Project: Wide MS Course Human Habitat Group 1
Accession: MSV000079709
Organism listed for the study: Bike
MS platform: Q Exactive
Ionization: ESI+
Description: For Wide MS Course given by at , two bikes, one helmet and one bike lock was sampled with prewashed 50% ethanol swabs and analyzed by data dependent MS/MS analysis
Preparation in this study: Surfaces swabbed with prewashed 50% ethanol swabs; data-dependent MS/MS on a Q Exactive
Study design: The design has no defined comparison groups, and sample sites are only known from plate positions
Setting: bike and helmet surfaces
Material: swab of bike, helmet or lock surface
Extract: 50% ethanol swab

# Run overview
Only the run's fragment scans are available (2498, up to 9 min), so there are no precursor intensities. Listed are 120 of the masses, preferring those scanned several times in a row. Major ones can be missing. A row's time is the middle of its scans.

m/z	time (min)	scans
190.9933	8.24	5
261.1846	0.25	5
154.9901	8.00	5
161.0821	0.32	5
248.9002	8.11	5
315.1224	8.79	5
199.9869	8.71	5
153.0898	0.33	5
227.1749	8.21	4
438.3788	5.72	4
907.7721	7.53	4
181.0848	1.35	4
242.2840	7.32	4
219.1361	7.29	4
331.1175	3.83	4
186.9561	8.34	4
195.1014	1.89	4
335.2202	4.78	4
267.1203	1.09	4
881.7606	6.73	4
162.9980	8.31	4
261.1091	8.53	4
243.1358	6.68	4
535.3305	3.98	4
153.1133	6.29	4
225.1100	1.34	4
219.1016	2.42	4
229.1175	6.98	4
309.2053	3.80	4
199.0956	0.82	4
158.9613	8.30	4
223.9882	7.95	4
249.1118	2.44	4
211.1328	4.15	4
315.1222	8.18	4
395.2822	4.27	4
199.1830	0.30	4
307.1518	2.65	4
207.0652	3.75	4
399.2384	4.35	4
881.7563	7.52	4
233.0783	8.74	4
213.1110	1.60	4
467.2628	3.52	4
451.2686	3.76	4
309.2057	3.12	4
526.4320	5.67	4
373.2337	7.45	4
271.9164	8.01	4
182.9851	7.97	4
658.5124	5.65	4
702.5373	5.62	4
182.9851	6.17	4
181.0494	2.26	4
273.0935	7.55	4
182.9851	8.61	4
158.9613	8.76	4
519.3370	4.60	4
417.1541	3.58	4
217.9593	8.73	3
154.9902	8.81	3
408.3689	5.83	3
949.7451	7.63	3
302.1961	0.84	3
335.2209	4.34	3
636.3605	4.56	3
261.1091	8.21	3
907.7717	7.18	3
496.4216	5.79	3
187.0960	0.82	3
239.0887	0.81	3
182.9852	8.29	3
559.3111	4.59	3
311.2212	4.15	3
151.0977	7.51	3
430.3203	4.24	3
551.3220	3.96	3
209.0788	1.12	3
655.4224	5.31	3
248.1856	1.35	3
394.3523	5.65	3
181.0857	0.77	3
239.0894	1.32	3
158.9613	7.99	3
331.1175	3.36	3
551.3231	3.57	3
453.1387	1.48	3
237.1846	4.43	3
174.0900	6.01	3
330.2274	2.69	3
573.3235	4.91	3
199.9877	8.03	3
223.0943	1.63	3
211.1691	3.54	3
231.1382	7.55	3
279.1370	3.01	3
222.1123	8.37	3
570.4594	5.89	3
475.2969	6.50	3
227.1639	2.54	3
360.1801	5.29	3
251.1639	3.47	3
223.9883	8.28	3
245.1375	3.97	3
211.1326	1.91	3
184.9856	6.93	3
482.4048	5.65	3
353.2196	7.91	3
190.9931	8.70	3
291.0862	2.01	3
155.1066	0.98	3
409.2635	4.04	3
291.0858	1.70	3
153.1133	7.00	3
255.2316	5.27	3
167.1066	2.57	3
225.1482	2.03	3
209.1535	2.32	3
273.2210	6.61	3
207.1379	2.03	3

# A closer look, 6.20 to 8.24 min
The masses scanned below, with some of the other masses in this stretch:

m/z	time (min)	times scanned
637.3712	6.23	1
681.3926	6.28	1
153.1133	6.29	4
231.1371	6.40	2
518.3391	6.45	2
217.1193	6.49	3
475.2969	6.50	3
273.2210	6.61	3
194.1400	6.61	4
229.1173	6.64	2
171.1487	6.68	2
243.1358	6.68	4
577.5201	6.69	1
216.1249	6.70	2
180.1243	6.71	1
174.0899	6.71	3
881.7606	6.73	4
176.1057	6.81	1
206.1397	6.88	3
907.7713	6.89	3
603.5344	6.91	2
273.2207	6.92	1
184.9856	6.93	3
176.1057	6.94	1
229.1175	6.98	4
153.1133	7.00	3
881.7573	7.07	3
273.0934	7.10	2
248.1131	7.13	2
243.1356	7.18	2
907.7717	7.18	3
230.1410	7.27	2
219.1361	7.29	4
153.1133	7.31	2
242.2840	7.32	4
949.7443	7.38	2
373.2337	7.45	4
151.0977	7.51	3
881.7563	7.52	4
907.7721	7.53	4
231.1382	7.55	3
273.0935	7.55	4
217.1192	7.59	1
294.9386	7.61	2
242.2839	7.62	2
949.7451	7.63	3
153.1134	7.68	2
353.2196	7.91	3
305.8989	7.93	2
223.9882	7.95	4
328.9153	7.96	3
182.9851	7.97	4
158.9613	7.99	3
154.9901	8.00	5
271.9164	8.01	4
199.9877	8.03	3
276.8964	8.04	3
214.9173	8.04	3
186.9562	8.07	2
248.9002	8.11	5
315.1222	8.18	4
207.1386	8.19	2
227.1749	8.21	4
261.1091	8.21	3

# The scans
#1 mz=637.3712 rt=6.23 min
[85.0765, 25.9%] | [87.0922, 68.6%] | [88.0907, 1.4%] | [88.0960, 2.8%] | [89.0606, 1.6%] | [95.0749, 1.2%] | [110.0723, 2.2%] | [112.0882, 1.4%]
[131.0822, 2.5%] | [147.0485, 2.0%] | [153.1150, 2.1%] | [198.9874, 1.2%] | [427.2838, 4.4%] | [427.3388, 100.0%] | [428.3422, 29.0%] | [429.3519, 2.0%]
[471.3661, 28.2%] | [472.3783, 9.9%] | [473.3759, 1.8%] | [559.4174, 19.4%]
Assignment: By mass alone: 87.0922 C4H11N2+, 85.0765 C4H9N2+.

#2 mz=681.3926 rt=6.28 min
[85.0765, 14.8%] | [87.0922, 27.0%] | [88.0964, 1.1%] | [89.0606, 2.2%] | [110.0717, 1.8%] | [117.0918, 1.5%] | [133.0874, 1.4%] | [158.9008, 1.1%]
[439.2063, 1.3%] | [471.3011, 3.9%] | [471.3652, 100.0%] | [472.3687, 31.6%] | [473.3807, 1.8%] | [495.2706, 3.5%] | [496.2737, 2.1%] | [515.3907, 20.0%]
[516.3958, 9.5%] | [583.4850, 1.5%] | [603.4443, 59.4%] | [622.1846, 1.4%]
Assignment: By mass alone: 87.0922 C4H11N2+, 85.0765 C4H9N2+.

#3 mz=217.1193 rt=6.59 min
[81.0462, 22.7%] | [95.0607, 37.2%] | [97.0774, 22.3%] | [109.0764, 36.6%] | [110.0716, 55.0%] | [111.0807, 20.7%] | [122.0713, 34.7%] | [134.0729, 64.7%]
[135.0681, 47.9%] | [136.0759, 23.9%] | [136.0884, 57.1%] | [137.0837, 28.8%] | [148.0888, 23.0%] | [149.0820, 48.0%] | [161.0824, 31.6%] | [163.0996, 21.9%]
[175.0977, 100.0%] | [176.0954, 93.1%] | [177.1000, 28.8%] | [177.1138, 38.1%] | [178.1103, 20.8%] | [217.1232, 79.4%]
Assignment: By mass alone: 161.0824 C8H9N4+, 149.0820 C7H9N4+, 122.0713 C6H8N3+, 111.0807 C7H11O+, 110.0716 C5H8N3+, 109.0764 C6H9N2+, 95.0607 C5H7N2+.

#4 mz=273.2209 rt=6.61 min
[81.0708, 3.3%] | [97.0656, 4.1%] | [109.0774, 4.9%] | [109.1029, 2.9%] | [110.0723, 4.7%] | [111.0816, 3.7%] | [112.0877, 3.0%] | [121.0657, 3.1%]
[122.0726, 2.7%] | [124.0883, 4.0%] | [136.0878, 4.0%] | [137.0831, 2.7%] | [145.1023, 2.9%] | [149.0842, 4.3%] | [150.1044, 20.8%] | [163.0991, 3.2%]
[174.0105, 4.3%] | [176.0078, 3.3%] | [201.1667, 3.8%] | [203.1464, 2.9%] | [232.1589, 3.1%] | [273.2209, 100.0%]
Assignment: Ion formula probably C19H29O+. A better scan would help confirm this.

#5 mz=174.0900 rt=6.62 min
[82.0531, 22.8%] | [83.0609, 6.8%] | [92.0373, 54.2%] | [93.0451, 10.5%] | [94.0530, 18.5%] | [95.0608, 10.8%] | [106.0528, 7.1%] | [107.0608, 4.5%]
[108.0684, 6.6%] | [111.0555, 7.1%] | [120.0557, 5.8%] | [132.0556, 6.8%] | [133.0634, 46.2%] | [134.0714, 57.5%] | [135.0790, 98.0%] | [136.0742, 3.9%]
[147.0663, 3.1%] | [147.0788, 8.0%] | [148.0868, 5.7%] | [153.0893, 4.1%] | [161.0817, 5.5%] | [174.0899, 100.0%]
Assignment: By mass alone: 134.0714 C7H8N3+, 132.0556 C7H6N3+, 120.0557 C6H6N3+, 95.0608 C5H7N2+.

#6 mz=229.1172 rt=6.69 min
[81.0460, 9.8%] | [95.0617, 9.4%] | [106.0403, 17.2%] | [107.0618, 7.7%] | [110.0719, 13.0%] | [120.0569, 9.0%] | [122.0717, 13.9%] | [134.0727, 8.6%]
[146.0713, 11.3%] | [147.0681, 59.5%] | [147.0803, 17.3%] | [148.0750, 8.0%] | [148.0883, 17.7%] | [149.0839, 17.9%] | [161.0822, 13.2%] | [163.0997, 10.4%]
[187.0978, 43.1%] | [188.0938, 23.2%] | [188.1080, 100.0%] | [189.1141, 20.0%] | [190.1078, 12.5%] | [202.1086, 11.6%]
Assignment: By mass alone: 161.0822 C8H9N4+, 146.0713 C8H8N3+, 106.0403 C5H4N3+.

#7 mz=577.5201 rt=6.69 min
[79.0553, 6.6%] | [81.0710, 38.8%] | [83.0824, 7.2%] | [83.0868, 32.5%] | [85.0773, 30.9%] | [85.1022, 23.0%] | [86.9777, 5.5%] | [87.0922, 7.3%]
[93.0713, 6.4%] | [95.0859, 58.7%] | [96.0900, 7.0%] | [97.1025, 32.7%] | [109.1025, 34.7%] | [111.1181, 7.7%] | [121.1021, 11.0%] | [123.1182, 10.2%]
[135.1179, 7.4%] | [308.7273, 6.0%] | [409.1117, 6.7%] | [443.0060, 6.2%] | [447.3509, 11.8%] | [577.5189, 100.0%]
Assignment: By mass alone: 95.0859 C7H11+, 87.0922 C4H11N2+.

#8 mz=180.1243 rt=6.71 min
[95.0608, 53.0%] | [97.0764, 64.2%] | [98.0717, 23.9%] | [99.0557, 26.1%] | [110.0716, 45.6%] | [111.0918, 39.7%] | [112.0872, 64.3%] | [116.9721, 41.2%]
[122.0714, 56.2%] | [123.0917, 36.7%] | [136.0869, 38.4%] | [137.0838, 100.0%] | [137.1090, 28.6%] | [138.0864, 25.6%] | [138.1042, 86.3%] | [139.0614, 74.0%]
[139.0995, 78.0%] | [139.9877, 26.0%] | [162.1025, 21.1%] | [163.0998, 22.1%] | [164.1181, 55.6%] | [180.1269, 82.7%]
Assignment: By mass alone: 136.0869 C7H10N3+, 122.0714 C6H8N3+, 112.0872 C5H10N3+, 111.0918 C6H11N2+, 110.0716 C5H8N3+, 97.0764 C5H9N2+, 95.0608 C5H7N2+.

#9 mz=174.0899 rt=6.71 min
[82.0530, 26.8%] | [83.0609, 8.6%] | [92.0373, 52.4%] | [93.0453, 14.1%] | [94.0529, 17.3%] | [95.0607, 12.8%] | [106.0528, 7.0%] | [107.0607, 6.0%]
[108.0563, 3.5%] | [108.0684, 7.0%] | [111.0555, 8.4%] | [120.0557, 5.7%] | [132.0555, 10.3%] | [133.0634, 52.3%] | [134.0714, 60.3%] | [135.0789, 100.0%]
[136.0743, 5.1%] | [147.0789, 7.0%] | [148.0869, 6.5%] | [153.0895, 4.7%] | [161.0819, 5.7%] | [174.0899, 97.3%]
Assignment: By mass alone: 161.0819 C8H9N4+, 134.0714 C7H8N3+, 132.0555 C7H6N3+, 120.0557 C6H6N3+, 107.0607 C6H7N2+, 95.0607 C5H7N2+.

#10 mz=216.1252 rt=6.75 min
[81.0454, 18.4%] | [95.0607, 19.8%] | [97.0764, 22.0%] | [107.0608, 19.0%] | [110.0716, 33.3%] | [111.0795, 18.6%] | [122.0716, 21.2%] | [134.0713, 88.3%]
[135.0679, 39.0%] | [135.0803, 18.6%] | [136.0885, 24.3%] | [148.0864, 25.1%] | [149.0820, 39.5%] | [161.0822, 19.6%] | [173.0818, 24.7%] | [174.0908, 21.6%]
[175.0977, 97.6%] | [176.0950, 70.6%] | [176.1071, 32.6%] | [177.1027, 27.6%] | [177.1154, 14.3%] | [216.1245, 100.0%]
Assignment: Ion formula probably C11H14N5+. A better scan would help confirm this. Estimated probability 0.54.
Assigned peaks:
- 216.1245: precursor
- 175.0977: C9H11N4+ (loss of C2H3N)
- 174.0908: C9H10N4+•
- 173.0818: C9H9N4+ (loss of C2H5N)
- 161.0822: C8H9N4+ (loss of C3H5N)
- 149.0820: C7H9N4+ (loss of C4H5N)
- 148.0864: C8H10N3+ (loss of C3H4N2)
- 134.0713: C7H8N3+ (loss of C4H6N2)
- 122.0716: C6H8N3+ (loss of C5H6N2)
- 110.0716: C5H8N3+
- 107.0608: C6H7N2+
- 97.0764: C5H9N2+
- 95.0607: C5H7N2+
- 81.0454: C4H5N2+

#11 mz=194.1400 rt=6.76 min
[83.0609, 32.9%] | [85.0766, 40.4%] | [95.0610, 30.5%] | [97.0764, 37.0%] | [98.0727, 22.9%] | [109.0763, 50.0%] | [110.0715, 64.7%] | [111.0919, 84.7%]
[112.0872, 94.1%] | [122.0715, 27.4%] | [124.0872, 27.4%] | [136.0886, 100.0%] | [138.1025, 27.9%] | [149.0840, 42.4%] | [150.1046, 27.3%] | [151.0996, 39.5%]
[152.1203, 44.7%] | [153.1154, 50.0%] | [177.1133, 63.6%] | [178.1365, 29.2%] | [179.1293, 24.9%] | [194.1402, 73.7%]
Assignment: Composition C9H16N5+; not identified further.

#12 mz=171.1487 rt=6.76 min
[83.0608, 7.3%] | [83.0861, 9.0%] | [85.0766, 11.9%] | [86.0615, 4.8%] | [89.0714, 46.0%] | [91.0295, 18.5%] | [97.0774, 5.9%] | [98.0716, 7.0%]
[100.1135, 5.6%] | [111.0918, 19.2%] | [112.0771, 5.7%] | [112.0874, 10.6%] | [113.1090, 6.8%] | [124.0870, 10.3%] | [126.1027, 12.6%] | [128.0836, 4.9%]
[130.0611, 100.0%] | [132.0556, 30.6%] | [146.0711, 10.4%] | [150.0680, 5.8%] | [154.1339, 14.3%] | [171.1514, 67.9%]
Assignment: By mass alone: 126.1027 C6H12N3+, 111.0918 C6H11N2+, 89.0714 C3H9N2O+, 85.0766 C4H9N2+, 83.0861 C6H11+, 83.0608 C4H7N2+.

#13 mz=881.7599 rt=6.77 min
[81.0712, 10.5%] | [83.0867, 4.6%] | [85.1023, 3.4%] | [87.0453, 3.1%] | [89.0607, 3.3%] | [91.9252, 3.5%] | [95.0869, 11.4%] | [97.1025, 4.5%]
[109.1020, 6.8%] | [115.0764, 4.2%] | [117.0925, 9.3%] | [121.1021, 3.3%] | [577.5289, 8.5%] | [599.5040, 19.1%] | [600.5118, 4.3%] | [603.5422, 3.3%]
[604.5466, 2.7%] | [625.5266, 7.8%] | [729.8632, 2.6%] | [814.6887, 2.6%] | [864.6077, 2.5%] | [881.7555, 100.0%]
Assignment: Composition C55H102NaO6+; not identified further. Another ion of the same compound would help confirm this.

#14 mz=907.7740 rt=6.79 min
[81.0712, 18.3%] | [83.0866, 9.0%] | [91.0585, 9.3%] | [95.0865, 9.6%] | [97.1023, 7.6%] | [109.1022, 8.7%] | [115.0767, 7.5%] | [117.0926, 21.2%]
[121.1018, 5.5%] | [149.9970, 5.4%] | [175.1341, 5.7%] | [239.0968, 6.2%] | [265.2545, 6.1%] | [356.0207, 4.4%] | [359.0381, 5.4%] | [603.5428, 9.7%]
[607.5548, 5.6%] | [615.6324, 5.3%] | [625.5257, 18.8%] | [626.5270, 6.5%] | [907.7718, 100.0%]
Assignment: Composition C57H104NaO6+; not identified further. A better scan would help confirm this.

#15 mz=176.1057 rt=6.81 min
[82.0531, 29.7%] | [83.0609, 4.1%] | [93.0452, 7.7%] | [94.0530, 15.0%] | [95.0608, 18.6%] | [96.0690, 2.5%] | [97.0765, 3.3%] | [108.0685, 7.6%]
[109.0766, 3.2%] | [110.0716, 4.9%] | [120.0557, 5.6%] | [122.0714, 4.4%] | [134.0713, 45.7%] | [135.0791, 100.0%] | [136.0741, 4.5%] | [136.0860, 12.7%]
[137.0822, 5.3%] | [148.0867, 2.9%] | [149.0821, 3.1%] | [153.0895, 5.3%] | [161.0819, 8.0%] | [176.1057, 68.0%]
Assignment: By mass alone: 161.0819 C8H9N4+, 137.0822 C6H9N4+, 134.0713 C7H8N3+, 120.0557 C6H6N3+.

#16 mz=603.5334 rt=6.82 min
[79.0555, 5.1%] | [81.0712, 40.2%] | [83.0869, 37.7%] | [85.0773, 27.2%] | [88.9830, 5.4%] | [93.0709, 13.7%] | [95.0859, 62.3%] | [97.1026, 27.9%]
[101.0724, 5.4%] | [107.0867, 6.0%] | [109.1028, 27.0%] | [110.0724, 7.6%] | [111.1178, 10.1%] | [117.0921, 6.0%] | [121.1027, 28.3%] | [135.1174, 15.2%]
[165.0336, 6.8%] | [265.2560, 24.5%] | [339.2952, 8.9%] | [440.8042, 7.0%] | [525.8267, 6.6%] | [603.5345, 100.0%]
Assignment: By mass alone: 135.1174 C10H15+, 95.0859 C7H11+.

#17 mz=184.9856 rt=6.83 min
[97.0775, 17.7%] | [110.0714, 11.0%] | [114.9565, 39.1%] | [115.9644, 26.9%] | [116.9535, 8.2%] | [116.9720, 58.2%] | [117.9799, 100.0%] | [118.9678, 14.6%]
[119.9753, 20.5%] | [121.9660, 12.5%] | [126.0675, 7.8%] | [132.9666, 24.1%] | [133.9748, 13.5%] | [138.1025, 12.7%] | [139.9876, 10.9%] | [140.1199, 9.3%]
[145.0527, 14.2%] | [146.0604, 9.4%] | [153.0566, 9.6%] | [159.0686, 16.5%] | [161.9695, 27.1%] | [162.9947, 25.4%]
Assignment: Reads as inorganic or metal-containing ion. Estimated probability 0.80.

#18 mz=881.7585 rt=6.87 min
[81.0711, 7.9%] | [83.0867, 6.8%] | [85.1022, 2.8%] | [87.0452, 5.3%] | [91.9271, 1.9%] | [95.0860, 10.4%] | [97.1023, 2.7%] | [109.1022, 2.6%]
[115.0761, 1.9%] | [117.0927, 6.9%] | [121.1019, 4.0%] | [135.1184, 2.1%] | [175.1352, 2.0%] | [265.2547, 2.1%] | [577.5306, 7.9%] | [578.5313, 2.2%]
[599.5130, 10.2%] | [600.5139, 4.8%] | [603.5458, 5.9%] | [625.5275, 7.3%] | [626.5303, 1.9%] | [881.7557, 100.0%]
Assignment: Ion formula probably C55H102NaO6+.

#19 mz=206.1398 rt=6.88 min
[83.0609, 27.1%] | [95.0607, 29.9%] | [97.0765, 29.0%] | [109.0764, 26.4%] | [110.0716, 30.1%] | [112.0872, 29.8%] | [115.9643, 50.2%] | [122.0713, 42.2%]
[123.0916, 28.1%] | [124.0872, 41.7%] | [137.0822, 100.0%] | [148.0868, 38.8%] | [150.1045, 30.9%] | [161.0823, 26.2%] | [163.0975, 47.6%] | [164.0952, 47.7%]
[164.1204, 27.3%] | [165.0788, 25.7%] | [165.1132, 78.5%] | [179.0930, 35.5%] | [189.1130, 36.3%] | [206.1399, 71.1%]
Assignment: Ion formula probably C10H16N5+. Estimated probability 0.68.
Assigned peaks:
- 206.1399: precursor
- 189.1130: C10H13N4+ (loss of NH3)
- 165.1132: C8H13N4+ (loss of C2H3N)
- 163.0975: C8H11N4+ (loss of C2H5N)
- 161.0823: C8H9N4+ (loss of C2H7N)
- 148.0868: C8H10N3+ (loss of C2H6N2)
- 137.0822: C6H9N4+ (loss of C4H7N)
- 124.0872: C6H10N3+ (loss of C4H6N2)
- 122.0713: C6H8N3+ (loss of C4H8N2)
- 112.0872: C5H10N3+ (loss of C5H6N2)
- 110.0716: C5H8N3+ (loss of C5H8N2)
- 109.0764: C6H9N2+ (loss of C4H7N3)
- 97.0765: C5H9N2+
- 95.0607: C5H7N2+
- 83.0609: C4H7N2+

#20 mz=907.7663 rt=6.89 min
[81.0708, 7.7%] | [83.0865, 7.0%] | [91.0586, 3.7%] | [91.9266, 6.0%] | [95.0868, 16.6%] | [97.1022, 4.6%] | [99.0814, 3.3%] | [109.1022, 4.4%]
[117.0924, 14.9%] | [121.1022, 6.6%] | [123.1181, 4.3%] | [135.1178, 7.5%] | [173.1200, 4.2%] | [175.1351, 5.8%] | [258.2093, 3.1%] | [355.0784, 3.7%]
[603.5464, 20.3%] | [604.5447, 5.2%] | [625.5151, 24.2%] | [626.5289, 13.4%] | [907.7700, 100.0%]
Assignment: Ion formula probably C57H104NaO6+. Estimated probability 0.56.
Assigned peaks:
- 907.7700: precursor
- 626.5289: C41H70O4+•
- 625.5151: C39H70NaO4+
- 604.5447: C39H72O4+•
- 603.5464: C41H72NaO+
- 135.1178: C10H15+
- 99.0814: C6H11O+
- 97.1022: C7H13+
- 83.0865: C6H11+
- 81.0708: C6H9+

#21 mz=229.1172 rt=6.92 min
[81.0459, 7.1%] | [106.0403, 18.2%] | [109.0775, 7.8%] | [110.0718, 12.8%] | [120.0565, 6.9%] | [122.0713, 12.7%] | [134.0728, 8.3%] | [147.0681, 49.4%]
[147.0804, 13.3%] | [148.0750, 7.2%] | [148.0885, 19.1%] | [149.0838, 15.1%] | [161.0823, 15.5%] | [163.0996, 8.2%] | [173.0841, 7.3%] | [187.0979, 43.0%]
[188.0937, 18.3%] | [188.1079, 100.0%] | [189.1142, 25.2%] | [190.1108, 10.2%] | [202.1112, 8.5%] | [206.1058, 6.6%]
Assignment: By mass alone: 161.0823 C8H9N4+, 122.0713 C6H8N3+.

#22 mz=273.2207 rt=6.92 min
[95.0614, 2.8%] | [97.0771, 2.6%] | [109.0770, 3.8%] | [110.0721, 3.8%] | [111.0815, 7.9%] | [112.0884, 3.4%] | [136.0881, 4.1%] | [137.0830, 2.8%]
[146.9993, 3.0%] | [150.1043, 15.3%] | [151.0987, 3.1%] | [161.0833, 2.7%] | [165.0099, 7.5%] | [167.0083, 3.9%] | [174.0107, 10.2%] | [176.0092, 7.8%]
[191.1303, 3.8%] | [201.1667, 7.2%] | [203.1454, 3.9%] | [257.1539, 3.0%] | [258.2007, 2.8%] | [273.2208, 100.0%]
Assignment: Ion formula probably C19H29O+. A better scan would help confirm this.

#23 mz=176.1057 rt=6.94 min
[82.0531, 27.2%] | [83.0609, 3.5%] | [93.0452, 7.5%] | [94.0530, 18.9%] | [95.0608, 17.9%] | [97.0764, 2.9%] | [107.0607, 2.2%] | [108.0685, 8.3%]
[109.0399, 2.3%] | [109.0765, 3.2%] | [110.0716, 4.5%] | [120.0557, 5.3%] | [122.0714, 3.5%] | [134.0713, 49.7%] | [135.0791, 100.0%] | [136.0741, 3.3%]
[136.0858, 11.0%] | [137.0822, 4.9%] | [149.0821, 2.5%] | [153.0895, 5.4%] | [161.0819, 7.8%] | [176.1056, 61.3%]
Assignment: By mass alone: 161.0819 C8H9N4+, 134.0713 C7H8N3+, 120.0557 C6H6N3+.

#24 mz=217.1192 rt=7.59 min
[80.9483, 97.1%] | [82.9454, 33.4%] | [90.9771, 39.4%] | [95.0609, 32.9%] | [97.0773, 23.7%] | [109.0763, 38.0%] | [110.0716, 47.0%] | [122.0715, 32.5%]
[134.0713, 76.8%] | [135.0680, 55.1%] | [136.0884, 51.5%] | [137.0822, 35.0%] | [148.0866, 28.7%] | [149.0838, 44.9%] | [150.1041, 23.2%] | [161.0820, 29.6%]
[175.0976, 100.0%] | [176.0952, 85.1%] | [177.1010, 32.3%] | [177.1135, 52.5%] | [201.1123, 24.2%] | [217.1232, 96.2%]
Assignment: By mass alone: 161.0820 C8H9N4+, 148.0866 C8H10N3+, 137.0822 C6H9N4+, 134.0713 C7H8N3+, 122.0715 C6H8N3+, 110.0716 C5H8N3+, 109.0763 C6H9N2+, 95.0609 C5H7N2+.

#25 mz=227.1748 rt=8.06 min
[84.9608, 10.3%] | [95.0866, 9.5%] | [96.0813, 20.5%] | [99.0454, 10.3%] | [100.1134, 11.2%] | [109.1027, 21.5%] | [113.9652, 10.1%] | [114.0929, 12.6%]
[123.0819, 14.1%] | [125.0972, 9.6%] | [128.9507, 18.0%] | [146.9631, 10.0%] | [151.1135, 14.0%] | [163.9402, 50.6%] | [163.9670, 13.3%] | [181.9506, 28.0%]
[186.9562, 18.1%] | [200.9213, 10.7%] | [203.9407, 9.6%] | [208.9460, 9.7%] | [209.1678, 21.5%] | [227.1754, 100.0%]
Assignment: Ion formula probably C12H23N2O2+. A better scan would help confirm this.

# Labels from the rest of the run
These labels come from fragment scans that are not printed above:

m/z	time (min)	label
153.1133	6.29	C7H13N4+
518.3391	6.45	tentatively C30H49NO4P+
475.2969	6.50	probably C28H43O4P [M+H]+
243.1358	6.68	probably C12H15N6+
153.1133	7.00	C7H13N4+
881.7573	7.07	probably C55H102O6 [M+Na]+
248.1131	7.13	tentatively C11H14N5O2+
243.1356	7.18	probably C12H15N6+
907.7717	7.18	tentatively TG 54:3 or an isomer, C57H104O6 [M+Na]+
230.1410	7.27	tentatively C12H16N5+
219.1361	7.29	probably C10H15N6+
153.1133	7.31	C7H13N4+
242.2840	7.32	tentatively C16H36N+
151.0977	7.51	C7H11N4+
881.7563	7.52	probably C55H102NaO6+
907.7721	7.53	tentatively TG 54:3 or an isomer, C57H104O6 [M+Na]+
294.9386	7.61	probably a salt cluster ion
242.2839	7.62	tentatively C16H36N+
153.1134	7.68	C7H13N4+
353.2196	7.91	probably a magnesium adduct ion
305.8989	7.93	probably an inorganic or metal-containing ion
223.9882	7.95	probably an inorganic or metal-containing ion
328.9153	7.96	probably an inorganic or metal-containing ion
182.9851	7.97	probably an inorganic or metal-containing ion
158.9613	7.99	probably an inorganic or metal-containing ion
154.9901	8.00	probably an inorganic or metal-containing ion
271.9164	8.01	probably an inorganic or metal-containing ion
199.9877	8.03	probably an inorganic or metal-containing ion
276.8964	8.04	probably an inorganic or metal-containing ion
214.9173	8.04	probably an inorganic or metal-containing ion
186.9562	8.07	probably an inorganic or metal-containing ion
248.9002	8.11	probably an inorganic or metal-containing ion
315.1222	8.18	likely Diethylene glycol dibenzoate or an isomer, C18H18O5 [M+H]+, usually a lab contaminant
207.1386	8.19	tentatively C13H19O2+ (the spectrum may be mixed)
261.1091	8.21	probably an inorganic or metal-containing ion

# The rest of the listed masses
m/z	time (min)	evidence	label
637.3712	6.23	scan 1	unlabelled
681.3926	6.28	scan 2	unlabelled
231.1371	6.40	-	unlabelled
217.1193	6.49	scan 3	unlabelled
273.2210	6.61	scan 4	tentatively C19H29O+
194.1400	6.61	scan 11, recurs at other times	probably C9H16N5+ (perhaps background, or a peak's tail)
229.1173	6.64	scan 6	unlabelled
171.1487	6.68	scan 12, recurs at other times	unlabelled (perhaps background, or a peak's tail)
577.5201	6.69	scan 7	unlabelled
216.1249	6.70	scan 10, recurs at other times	tentatively C11H14N5+ (perhaps background, or a peak's tail)
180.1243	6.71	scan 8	unlabelled
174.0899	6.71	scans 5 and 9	unlabelled
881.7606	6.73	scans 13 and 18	probably C55H102NaO6+
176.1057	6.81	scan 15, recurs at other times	unlabelled (perhaps background, or a peak's tail)
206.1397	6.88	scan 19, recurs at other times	tentatively C10H16N5+ (perhaps background, or a peak's tail)
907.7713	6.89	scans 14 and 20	probably C57H104NaO6+
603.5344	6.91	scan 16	unlabelled
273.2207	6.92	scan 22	tentatively C19H29O+
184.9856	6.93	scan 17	probably an inorganic or metal-containing ion
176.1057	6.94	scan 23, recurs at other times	unlabelled (perhaps background, or a peak's tail)
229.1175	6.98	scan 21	unlabelled
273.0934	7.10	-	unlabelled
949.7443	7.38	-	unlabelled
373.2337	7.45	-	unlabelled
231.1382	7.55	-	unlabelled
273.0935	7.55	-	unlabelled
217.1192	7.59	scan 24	unlabelled
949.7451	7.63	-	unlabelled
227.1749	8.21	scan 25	tentatively C12H23N2O2+